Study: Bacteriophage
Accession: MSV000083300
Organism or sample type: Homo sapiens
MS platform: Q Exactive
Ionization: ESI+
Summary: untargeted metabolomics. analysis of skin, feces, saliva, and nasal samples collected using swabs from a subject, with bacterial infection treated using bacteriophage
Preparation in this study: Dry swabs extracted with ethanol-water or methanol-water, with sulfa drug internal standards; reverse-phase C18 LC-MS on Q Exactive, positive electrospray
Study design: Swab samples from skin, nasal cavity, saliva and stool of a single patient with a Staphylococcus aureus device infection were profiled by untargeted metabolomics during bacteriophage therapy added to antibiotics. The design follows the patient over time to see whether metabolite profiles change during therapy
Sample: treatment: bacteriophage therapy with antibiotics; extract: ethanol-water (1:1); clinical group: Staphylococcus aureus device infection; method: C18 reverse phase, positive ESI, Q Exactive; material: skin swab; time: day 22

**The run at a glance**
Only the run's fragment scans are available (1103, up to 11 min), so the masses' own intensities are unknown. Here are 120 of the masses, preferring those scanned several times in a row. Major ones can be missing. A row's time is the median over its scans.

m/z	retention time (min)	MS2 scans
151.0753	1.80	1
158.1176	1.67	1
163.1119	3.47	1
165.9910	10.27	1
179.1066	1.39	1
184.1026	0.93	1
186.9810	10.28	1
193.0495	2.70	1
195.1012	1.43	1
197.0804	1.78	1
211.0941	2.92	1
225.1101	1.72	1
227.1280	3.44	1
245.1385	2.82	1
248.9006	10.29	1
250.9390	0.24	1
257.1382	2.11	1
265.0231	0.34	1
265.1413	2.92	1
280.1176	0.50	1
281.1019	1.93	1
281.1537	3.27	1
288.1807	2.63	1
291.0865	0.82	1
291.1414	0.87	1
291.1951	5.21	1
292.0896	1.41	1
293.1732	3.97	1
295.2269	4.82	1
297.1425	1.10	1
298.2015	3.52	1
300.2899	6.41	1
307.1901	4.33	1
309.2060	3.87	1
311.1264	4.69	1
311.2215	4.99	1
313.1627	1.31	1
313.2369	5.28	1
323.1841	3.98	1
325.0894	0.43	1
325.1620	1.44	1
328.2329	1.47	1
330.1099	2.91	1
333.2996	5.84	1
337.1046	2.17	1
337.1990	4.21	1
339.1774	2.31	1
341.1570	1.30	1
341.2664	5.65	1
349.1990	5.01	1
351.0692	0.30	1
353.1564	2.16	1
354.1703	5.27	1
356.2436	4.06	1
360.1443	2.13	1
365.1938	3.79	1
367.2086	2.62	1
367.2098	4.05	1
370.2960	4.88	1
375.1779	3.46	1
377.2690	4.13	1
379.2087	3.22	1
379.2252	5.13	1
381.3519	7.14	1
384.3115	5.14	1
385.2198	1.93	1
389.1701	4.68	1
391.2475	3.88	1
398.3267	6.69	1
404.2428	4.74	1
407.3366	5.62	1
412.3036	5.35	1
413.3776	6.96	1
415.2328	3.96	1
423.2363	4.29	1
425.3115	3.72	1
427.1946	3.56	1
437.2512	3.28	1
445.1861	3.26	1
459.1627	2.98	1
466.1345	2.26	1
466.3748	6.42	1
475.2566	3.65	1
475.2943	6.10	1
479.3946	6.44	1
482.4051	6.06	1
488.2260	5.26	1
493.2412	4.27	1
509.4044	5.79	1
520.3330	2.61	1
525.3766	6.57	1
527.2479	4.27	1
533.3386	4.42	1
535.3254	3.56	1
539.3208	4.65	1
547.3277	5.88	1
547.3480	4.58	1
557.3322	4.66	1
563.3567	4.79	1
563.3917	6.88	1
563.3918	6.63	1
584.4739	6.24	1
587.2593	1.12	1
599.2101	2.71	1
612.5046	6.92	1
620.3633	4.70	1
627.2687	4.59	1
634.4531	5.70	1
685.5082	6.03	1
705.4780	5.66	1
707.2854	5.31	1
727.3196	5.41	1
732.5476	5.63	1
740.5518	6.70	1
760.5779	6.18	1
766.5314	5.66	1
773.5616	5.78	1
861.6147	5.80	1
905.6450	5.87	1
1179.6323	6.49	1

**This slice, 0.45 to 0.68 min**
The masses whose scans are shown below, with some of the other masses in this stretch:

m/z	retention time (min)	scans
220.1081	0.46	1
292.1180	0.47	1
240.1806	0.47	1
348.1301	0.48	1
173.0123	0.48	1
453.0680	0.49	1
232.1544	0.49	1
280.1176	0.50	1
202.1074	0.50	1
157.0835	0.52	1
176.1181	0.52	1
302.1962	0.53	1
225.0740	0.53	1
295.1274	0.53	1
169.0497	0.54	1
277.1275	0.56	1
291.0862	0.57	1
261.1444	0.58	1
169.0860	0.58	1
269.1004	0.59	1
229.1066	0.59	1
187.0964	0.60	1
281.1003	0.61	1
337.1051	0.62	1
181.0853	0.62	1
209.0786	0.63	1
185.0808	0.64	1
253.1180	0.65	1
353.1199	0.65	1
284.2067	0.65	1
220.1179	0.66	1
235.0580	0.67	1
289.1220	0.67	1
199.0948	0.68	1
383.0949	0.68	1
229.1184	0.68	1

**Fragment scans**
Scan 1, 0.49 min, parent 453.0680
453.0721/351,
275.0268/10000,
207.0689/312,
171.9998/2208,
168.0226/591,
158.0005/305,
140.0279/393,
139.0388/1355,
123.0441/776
Low-mass fragments fit 139.0388 C7H7O3+, 123.0441 C7H7O2+. No formula scored well. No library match.

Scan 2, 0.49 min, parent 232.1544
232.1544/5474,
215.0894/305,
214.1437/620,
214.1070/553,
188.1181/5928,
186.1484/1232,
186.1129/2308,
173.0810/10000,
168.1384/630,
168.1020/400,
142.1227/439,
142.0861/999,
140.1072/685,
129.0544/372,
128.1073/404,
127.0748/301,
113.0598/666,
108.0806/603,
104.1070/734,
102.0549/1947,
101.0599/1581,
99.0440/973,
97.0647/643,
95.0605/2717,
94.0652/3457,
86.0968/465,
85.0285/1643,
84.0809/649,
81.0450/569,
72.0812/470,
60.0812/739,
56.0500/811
C11H22NO4+; most likely C11H22NO4 as [M]+. No structure assigned. (p = 0.82).
Annotated peaks: m/z 232.1544 C11H22NO4+ (precursor) | m/z 214.1437 C11H20NO3+ (H2O lost) | m/z 186.1484 C10H20NO2+ (CH2O2 lost) | m/z 186.1129 C9H16NO3+ (C2H6O lost) | m/z 173.0810 C8H13O4+ (C3H9N lost) | m/z 168.1384 C10H18NO+ (CH2O2 + H2O lost) | m/z 168.1020 C9H14NO2+ | m/z 142.1227 C8H16NO+ (C3H6O3 lost) | m/z 142.0861 C7H12NO2+ (C4H10O2 lost) | m/z 140.1072 C8H14NO+ (C3H8O3 lost) | m/z 128.1073 C7H14NO+ (C4H8O3 lost) | m/z 113.0598 C6H9O2+ (C5H13NO2 lost) | m/z 108.0806 C7H10N+ | m/z 104.1070 C5H14NO+ (C6H8O3 lost) | m/z 102.0549 C4H8NO2+ (C7H14O2 lost) | m/z 101.0599 C5H9O2+ (C6H13NO2 lost) | m/z 99.0440 C5H7O2+ (C6H15NO2 lost) | m/z 94.0652 C6H8N+ | m/z 86.0968 C5H12N+ (C6H10O4 lost) | m/z 85.0285 C4H5O2+ (C7H17NO2 lost) | m/z 84.0809 C5H10N+ (C6H12O4 lost) | m/z 72.0812 C4H10N+ (C7H12O4 lost) | m/z 60.0812 C3H10N+ (C8H12O4 lost) | m/z 56.0500 C3H6N+ (C8H16O4 lost)
Candidates for C11H22NO4 [M]+, with the chance of each: CC(CC(=O)O)CC(=O)OCC[N+](C)(C)C (in silico) 0.06 | none of these 0.94

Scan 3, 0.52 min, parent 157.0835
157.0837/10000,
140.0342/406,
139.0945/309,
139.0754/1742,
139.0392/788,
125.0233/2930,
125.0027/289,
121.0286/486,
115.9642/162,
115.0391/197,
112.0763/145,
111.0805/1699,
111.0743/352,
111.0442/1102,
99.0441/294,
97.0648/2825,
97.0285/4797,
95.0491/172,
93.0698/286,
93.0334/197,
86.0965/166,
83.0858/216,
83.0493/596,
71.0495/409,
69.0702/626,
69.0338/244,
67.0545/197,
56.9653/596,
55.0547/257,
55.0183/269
Best ion formula, uncertain: C6H14NaO3+. This spectrum alone may not be enough to confirm it.

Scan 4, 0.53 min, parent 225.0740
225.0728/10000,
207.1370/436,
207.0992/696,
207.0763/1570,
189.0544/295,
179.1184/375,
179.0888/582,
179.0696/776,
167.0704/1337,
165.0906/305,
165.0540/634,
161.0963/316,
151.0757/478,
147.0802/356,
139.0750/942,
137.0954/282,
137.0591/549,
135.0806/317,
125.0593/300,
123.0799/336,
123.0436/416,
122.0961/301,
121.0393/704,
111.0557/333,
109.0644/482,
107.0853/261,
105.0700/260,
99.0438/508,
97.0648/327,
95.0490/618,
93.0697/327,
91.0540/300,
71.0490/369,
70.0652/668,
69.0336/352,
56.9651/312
Precursor loses CH2O2 to 179.0696, C2H4O2 to 165.0540. Low-mass fragments fit 167.0704 C9H11O3+, 135.0806 C9H11O+, 125.0593 C7H9O2+, 121.0393 C6H5N2O+, 109.0644 C7H9O+, 107.0853 C8H11+, 105.0700 C8H9+, 99.0438 C5H7O2+, 97.0648 C6H9O+, 95.0490 C6H7O+, 93.0697 C7H9+, 91.0540 C7H7+, 71.0490 C4H7O+, 70.0652 C4H8N+, 69.0336 C4H5O+. No formula scored well. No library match.

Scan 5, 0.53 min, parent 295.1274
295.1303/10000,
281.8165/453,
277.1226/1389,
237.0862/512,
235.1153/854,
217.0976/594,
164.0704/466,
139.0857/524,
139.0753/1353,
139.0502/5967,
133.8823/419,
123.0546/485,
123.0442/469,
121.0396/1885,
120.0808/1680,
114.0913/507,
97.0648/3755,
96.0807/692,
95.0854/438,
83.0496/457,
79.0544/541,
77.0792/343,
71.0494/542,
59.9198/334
C14H19N2O5+; most likely C14H18N2O5 as [M+H]+. No structure assigned. (p = 0.73).
Annotated peaks: m/z 295.1303 C14H19N2O5+ (precursor) | m/z 237.0862 C11H13N2O4+ (C3H6O lost) | m/z 217.0976 C12H13N2O2+ (C2H6O3 lost) | m/z 164.0704 C9H10NO2+ (C5H9NO3 lost) | m/z 139.0857 C7H11N2O+ (C7H8O4 lost) | m/z 139.0753 C8H11O2+ (C6H8N2O3 lost) | m/z 139.0502 C6H7N2O2+ (C8H12O3 lost) | m/z 123.0546 C6H7N2O+ (C8H12O4 lost) | m/z 121.0396 C6H5N2O+ (C8H14O4 lost) | m/z 120.0808 C8H10N+ (C6H9NO5 lost) | m/z 114.0913 C6H12NO+ (C8H7NO4 lost) | m/z 97.0648 C6H9O+ (C8H10N2O4 lost) | m/z 96.0807 C6H10N+ (C8H9NO5 lost) | m/z 95.0854 C7H11+ | m/z 83.0496 C5H7O+ | m/z 79.0544 C6H7+ | m/z 71.0494 C4H7O+

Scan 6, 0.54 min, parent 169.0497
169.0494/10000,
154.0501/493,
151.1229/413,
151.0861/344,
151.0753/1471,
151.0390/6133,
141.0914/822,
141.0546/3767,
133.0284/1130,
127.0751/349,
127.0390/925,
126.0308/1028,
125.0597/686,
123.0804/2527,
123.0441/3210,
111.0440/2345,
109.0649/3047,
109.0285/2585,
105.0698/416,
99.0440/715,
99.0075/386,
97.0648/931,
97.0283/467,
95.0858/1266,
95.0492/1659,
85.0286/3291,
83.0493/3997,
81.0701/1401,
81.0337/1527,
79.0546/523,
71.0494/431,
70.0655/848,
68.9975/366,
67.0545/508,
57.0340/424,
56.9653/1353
Possibly a dimer of the ion at 85.0286. Precursor loses H2O to 151.0390, CO to 141.0546, CH2O2 to 123.0441, C3H2O3 to 83.0493. Low-mass fragments fit 141.0546 C7H9O3+, 127.0390 C6H7O3+, 125.0597 C7H9O2+, 123.0441 C7H7O2+, 111.0440 C6H7O2+, 109.0649 C7H9O+, 109.0285 C6H5O2+, 99.0440 C5H7O2+, 99.0075 C4H3O3+, 97.0648 C6H9O+, 97.0283 C5H5O2+, 95.0492 C6H7O+, 85.0286 C4H5O2+, 83.0493 C5H7O+, 81.0701 C6H9+, 81.0337 C5H5O+, 79.0546 C6H7+, 71.0494 C4H7O+, 67.0545 C5H7+, 57.0340 C3H5O+. No formula scored well. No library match.

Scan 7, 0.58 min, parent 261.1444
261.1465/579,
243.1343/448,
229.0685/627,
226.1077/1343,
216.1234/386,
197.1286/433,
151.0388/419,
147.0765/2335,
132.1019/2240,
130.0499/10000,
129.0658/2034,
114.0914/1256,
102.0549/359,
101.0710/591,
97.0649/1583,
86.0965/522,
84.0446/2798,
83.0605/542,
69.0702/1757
C11H21N2O5+; most likely C11H20N2O5 as [M+H]+. No structure assigned. (p = 0.99). Likely class: Carboxylic acids and derivatives.
Annotated peaks: m/z 261.1465 C11H21N2O5+ (precursor) | m/z 243.1343 C11H19N2O4+ (H2O lost) | m/z 226.1077 C11H16NO4+ (H2O + NH3 lost) | m/z 197.1286 C10H17N2O2+ (CH2O2 + H2O lost) | m/z 151.0388 C8H7O3+ | m/z 147.0765 C5H11N2O3+ (C6H10O2 lost) | m/z 132.1019 C6H14NO2+ (C5H7NO3 lost) | m/z 130.0499 C5H8NO3+ (C6H13NO2 lost) | m/z 129.0658 C5H9N2O2+ (C6H12O3 lost) | m/z 114.0914 C6H12NO+ (C5H9NO4 lost) | m/z 101.0710 C4H9N2O+ (C7H12O4 lost) | m/z 97.0649 C6H9O+ (C5H12N2O4 lost) | m/z 86.0965 C5H12N+ (C6H9NO5 lost) | m/z 84.0446 C4H6NO+ (C7H15NO4 lost) | m/z 83.0605 C4H7N2+ (C7H14O5 lost) | m/z 69.0702 C5H9+ (C6H12N2O5 lost)

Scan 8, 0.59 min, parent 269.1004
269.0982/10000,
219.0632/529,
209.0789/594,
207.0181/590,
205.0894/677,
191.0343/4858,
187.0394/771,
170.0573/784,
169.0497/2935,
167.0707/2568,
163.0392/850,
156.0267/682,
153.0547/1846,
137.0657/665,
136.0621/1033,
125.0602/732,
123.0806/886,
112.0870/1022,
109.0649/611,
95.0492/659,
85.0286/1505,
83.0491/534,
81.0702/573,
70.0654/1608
Precursor loses C2H4O2 to 209.0789. Low-mass fragments fit 169.0497 C8H9O4+, 153.0547 C8H9O3+, 136.0621 C5H6N5+, 125.0602 C7H9O2+, 123.0806 C8H11O+, 112.0870 C5H10N3+, 109.0649 C7H9O+, 95.0492 C6H7O+, 85.0286 C4H5O2+, 83.0491 C5H7O+, 81.0702 C6H9+, 70.0654 C4H8N+. No formula scored well. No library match.

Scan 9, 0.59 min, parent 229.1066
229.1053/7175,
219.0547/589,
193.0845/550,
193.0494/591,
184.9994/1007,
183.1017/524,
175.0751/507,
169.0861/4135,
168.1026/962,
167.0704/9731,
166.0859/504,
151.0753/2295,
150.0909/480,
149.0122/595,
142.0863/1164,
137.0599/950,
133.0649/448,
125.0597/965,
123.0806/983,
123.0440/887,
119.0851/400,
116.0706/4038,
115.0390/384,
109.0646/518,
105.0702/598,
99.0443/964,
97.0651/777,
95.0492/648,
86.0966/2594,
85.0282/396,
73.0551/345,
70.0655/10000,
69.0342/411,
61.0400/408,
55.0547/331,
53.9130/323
Precursor loses C2H4O2 to 169.0861. Low-mass fragments fit 169.0861 C9H13O3+, 168.1026 C9H14NO2+, 167.0704 C9H11O3+, 137.0599 C8H9O2+, 125.0597 C7H9O2+, 123.0806 C8H11O+, 123.0440 C7H7O2+, 109.0646 C7H9O+, 105.0702 C8H9+, 99.0443 C5H7O2+, 97.0651 C6H9O+, 95.0492 C6H7O+, 86.0966 C5H12N+, 70.0655 C4H8N+. No formula scored well. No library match.

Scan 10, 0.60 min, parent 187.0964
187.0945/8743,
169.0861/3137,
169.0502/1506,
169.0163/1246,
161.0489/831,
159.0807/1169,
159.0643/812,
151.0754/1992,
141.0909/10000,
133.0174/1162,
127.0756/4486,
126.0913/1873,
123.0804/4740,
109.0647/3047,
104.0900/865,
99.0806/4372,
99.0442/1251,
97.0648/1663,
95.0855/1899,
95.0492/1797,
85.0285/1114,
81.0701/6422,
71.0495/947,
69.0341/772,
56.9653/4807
Precursor loses H2O to 169.0861, CH2O2 to 141.0909, C2H4O2 to 127.0756, CH2O2 + H2O to 123.0804. Low-mass fragments fit 169.0861 C9H13O3+, 141.0909 C8H13O2+, 127.0756 C7H11O2+, 126.0913 C7H12NO+, 123.0804 C8H11O+, 109.0647 C7H9O+, 99.0806 C6H11O+, 99.0442 C5H7O2+, 97.0648 C6H9O+, 95.0855 C7H11+, 95.0492 C6H7O+, 85.0285 C4H5O2+, 81.0701 C6H9+, 71.0495 C4H7O+. No formula scored well. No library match.

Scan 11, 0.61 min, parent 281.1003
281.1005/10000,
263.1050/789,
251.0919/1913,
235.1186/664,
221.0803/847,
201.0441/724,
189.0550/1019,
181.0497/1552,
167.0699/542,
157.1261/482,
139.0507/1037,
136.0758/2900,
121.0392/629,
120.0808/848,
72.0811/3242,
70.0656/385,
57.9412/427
Precursor loses C2H4O2 to 221.0803. Low-mass fragments fit 139.0507 C6H7N2O2+, 136.0758 C8H10NO+, 121.0392 C6H5N2O+, 120.0808 C8H10N+, 72.0811 C4H10N+, 70.0656 C4H8N+. No formula scored well. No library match.

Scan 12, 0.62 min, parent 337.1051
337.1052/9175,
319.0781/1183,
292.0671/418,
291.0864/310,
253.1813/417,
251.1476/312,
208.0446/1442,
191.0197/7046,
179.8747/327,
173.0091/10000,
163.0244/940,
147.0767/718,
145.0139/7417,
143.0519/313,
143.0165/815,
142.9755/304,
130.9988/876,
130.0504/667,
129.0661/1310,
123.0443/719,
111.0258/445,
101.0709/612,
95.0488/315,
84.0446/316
Low-mass fragments fit 147.0767 C5H11N2O3+, 130.0504 C5H8NO3+, 129.0661 C5H9N2O2+, 123.0443 C7H7O2+, 101.0709 C4H9N2O+. No formula scored well. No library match.

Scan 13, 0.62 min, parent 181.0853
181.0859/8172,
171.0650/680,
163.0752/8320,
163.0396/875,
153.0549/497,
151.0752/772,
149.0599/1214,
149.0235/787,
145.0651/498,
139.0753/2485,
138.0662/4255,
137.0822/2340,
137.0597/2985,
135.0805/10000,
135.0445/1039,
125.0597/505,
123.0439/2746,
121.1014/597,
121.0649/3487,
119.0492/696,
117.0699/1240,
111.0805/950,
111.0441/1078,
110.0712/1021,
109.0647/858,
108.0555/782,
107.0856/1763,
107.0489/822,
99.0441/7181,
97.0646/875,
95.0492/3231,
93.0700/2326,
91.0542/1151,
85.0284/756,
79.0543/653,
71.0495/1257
C10H13O3+; most likely C10H12O3 as [M+H]+. No structure assigned. (p = 0.76).
Annotated peaks: m/z 181.0859 C10H13O3+ (precursor) | m/z 163.0752 C10H11O2+ (H2O lost) | m/z 153.0549 C8H9O3+ (C2H4 lost) | m/z 151.0752 C9H11O2+ (CH2O lost) | m/z 149.0599 C9H9O2+ (CH4O lost) | m/z 145.0651 C10H9O+ (2 H2O lost) | m/z 139.0753 C8H11O2+ (C2H2O lost) | m/z 137.0597 C8H9O2+ (C2H4O lost) | m/z 135.0805 C9H11O+ (CH2O2 lost) | m/z 135.0445 C8H7O2+ (C2H6O lost) | m/z 125.0597 C7H9O2+ (C3H4O lost) | m/z 123.0439 C7H7O2+ (C3H6O lost) | m/z 121.0649 C8H9O+ (C2H4O2 lost) | m/z 119.0492 C8H7O+ (C2H6O2 lost) | m/z 117.0699 C9H9+ (CH2O2 + H2O lost) | m/z 111.0805 C7H11O+ (C3H2O2 lost) | m/z 111.0441 C6H7O2+ (C4H6O lost) | m/z 109.0647 C7H9O+ (C3H4O2 lost) | m/z 107.0856 C8H11+ (C2H2O3 lost) | m/z 107.0489 C7H7O+ (C3H6O2 lost) | m/z 99.0441 C5H7O2+ (C5H6O lost) | m/z 97.0646 C6H9O+ (C4H4O2 lost) | m/z 95.0492 C6H7O+ (C4H6O2 lost) | m/z 93.0700 C7H9+ (C3H4O3 lost) | m/z 91.0542 C7H7+ (C3H6O3 lost) | m/z 85.0284 C4H5O2+ (C6H8O lost) | m/z 79.0543 C6H7+ (C4H6O3 lost) | m/z 71.0495 C4H7O+ (C6H6O2 lost)
Candidates for C10H12O3 [M+H]+, with the chance of each: Coniferyl alcohol, COc1cc(C=CCO)ccc1O 0.06 | none of these 0.94

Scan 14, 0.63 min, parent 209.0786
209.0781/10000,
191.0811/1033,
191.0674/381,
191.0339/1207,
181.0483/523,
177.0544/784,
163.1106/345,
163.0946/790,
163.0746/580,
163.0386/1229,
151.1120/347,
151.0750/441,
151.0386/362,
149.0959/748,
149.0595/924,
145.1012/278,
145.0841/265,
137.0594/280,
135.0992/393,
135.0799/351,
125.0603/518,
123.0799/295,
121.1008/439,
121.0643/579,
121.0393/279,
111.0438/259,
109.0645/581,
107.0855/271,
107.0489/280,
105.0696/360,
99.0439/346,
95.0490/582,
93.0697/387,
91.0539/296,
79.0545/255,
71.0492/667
Precursor loses H2O to 191.0674, C2H4 to 181.0483. Low-mass fragments fit 151.0386 C8H7O3+, 125.0603 C7H9O2+, 121.1008 C9H13+, 111.0438 C6H7O2+, 109.0645 C7H9O+, 107.0855 C8H11+, 105.0696 C8H9+, 99.0439 C5H7O2+, 95.0490 C6H7O+, 93.0697 C7H9+, 91.0539 C7H7+, 79.0545 C6H7+, 71.0492 C4H7O+. No formula scored well. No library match.

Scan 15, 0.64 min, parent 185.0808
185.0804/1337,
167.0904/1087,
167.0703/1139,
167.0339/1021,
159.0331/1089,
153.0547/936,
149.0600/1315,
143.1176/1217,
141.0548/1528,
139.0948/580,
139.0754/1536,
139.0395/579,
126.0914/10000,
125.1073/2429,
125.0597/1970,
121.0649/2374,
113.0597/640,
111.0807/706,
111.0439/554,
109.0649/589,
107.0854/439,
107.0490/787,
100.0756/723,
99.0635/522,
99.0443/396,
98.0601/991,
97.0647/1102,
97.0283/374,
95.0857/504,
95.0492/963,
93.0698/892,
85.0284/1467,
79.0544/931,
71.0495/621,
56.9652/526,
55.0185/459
C9H13O4+; most likely C9H12O4 as [M+H]+. No structure assigned.

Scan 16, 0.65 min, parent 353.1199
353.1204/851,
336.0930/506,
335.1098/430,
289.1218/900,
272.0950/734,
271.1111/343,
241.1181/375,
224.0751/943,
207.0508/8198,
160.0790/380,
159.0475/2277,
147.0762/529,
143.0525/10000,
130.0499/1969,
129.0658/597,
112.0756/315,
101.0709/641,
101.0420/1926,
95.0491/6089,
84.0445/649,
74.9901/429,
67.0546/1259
C13H25N2O5S2+; most likely C13H24N2O5S2 as [M+H]+. No structure assigned. (p = 0.73). Likely class: Carboxylic acids and derivatives.
Annotated peaks: m/z 353.1204 C13H25N2O5S2+ (precursor) | m/z 336.0930 C13H22NO5S2+ (NH3 lost) | m/z 335.1098 C13H23N2O4S2+ (H2O lost) | m/z 289.1218 C12H21N2O4S+ (CH4OS lost) | m/z 272.0950 C12H18NO4S+ | m/z 224.0751 C11H14NO2S+ | m/z 207.0508 C8H15O2S2+ (C5H10N2O3 lost) | m/z 159.0475 C7H11O2S+ (C6H14N2O3S lost) | m/z 147.0762 C5H11N2O3+ | m/z 143.0525 C7H11OS+ | m/z 130.0499 C5H8NO3+ | m/z 129.0658 C5H9N2O2+ | m/z 101.0709 C4H9N2O+ | m/z 101.0420 C5H9S+ | m/z 95.0491 C6H7O+ | m/z 84.0445 C4H6NO+ | m/z 74.9901 C2H3OS+ | m/z 67.0546 C5H7+

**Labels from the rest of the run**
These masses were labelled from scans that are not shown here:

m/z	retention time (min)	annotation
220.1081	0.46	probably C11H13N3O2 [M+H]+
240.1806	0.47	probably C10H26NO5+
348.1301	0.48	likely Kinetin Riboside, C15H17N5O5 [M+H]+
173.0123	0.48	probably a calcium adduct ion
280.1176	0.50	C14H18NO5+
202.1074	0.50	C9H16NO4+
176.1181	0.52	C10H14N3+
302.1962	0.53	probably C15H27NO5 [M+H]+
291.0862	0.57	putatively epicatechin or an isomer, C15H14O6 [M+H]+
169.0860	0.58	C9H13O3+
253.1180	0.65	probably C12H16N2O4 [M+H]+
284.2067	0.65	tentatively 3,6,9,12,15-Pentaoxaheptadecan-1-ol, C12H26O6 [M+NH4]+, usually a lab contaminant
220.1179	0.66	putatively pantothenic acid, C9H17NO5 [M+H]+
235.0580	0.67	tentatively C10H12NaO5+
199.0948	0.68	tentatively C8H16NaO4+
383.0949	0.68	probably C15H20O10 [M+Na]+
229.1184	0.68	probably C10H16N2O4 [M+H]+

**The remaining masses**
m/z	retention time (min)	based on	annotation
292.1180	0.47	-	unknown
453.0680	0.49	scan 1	unknown
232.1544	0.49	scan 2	probably C11H22NO4 [M]+
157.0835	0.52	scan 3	tentatively C6H14NaO3+
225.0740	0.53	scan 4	unknown
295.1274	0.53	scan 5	probably C14H18N2O5 [M+H]+
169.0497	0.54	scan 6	unknown
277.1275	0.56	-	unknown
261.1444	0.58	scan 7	probably C11H20N2O5 [M+H]+
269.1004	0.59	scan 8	unknown
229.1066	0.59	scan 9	unknown
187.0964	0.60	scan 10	unknown
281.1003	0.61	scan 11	unknown
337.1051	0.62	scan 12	unknown
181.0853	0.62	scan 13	probably C10H12O3 [M+H]+
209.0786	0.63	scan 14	unknown
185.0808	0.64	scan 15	probably C9H12O4 [M+H]+
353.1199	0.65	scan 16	probably C13H24N2O5S2 [M+H]+
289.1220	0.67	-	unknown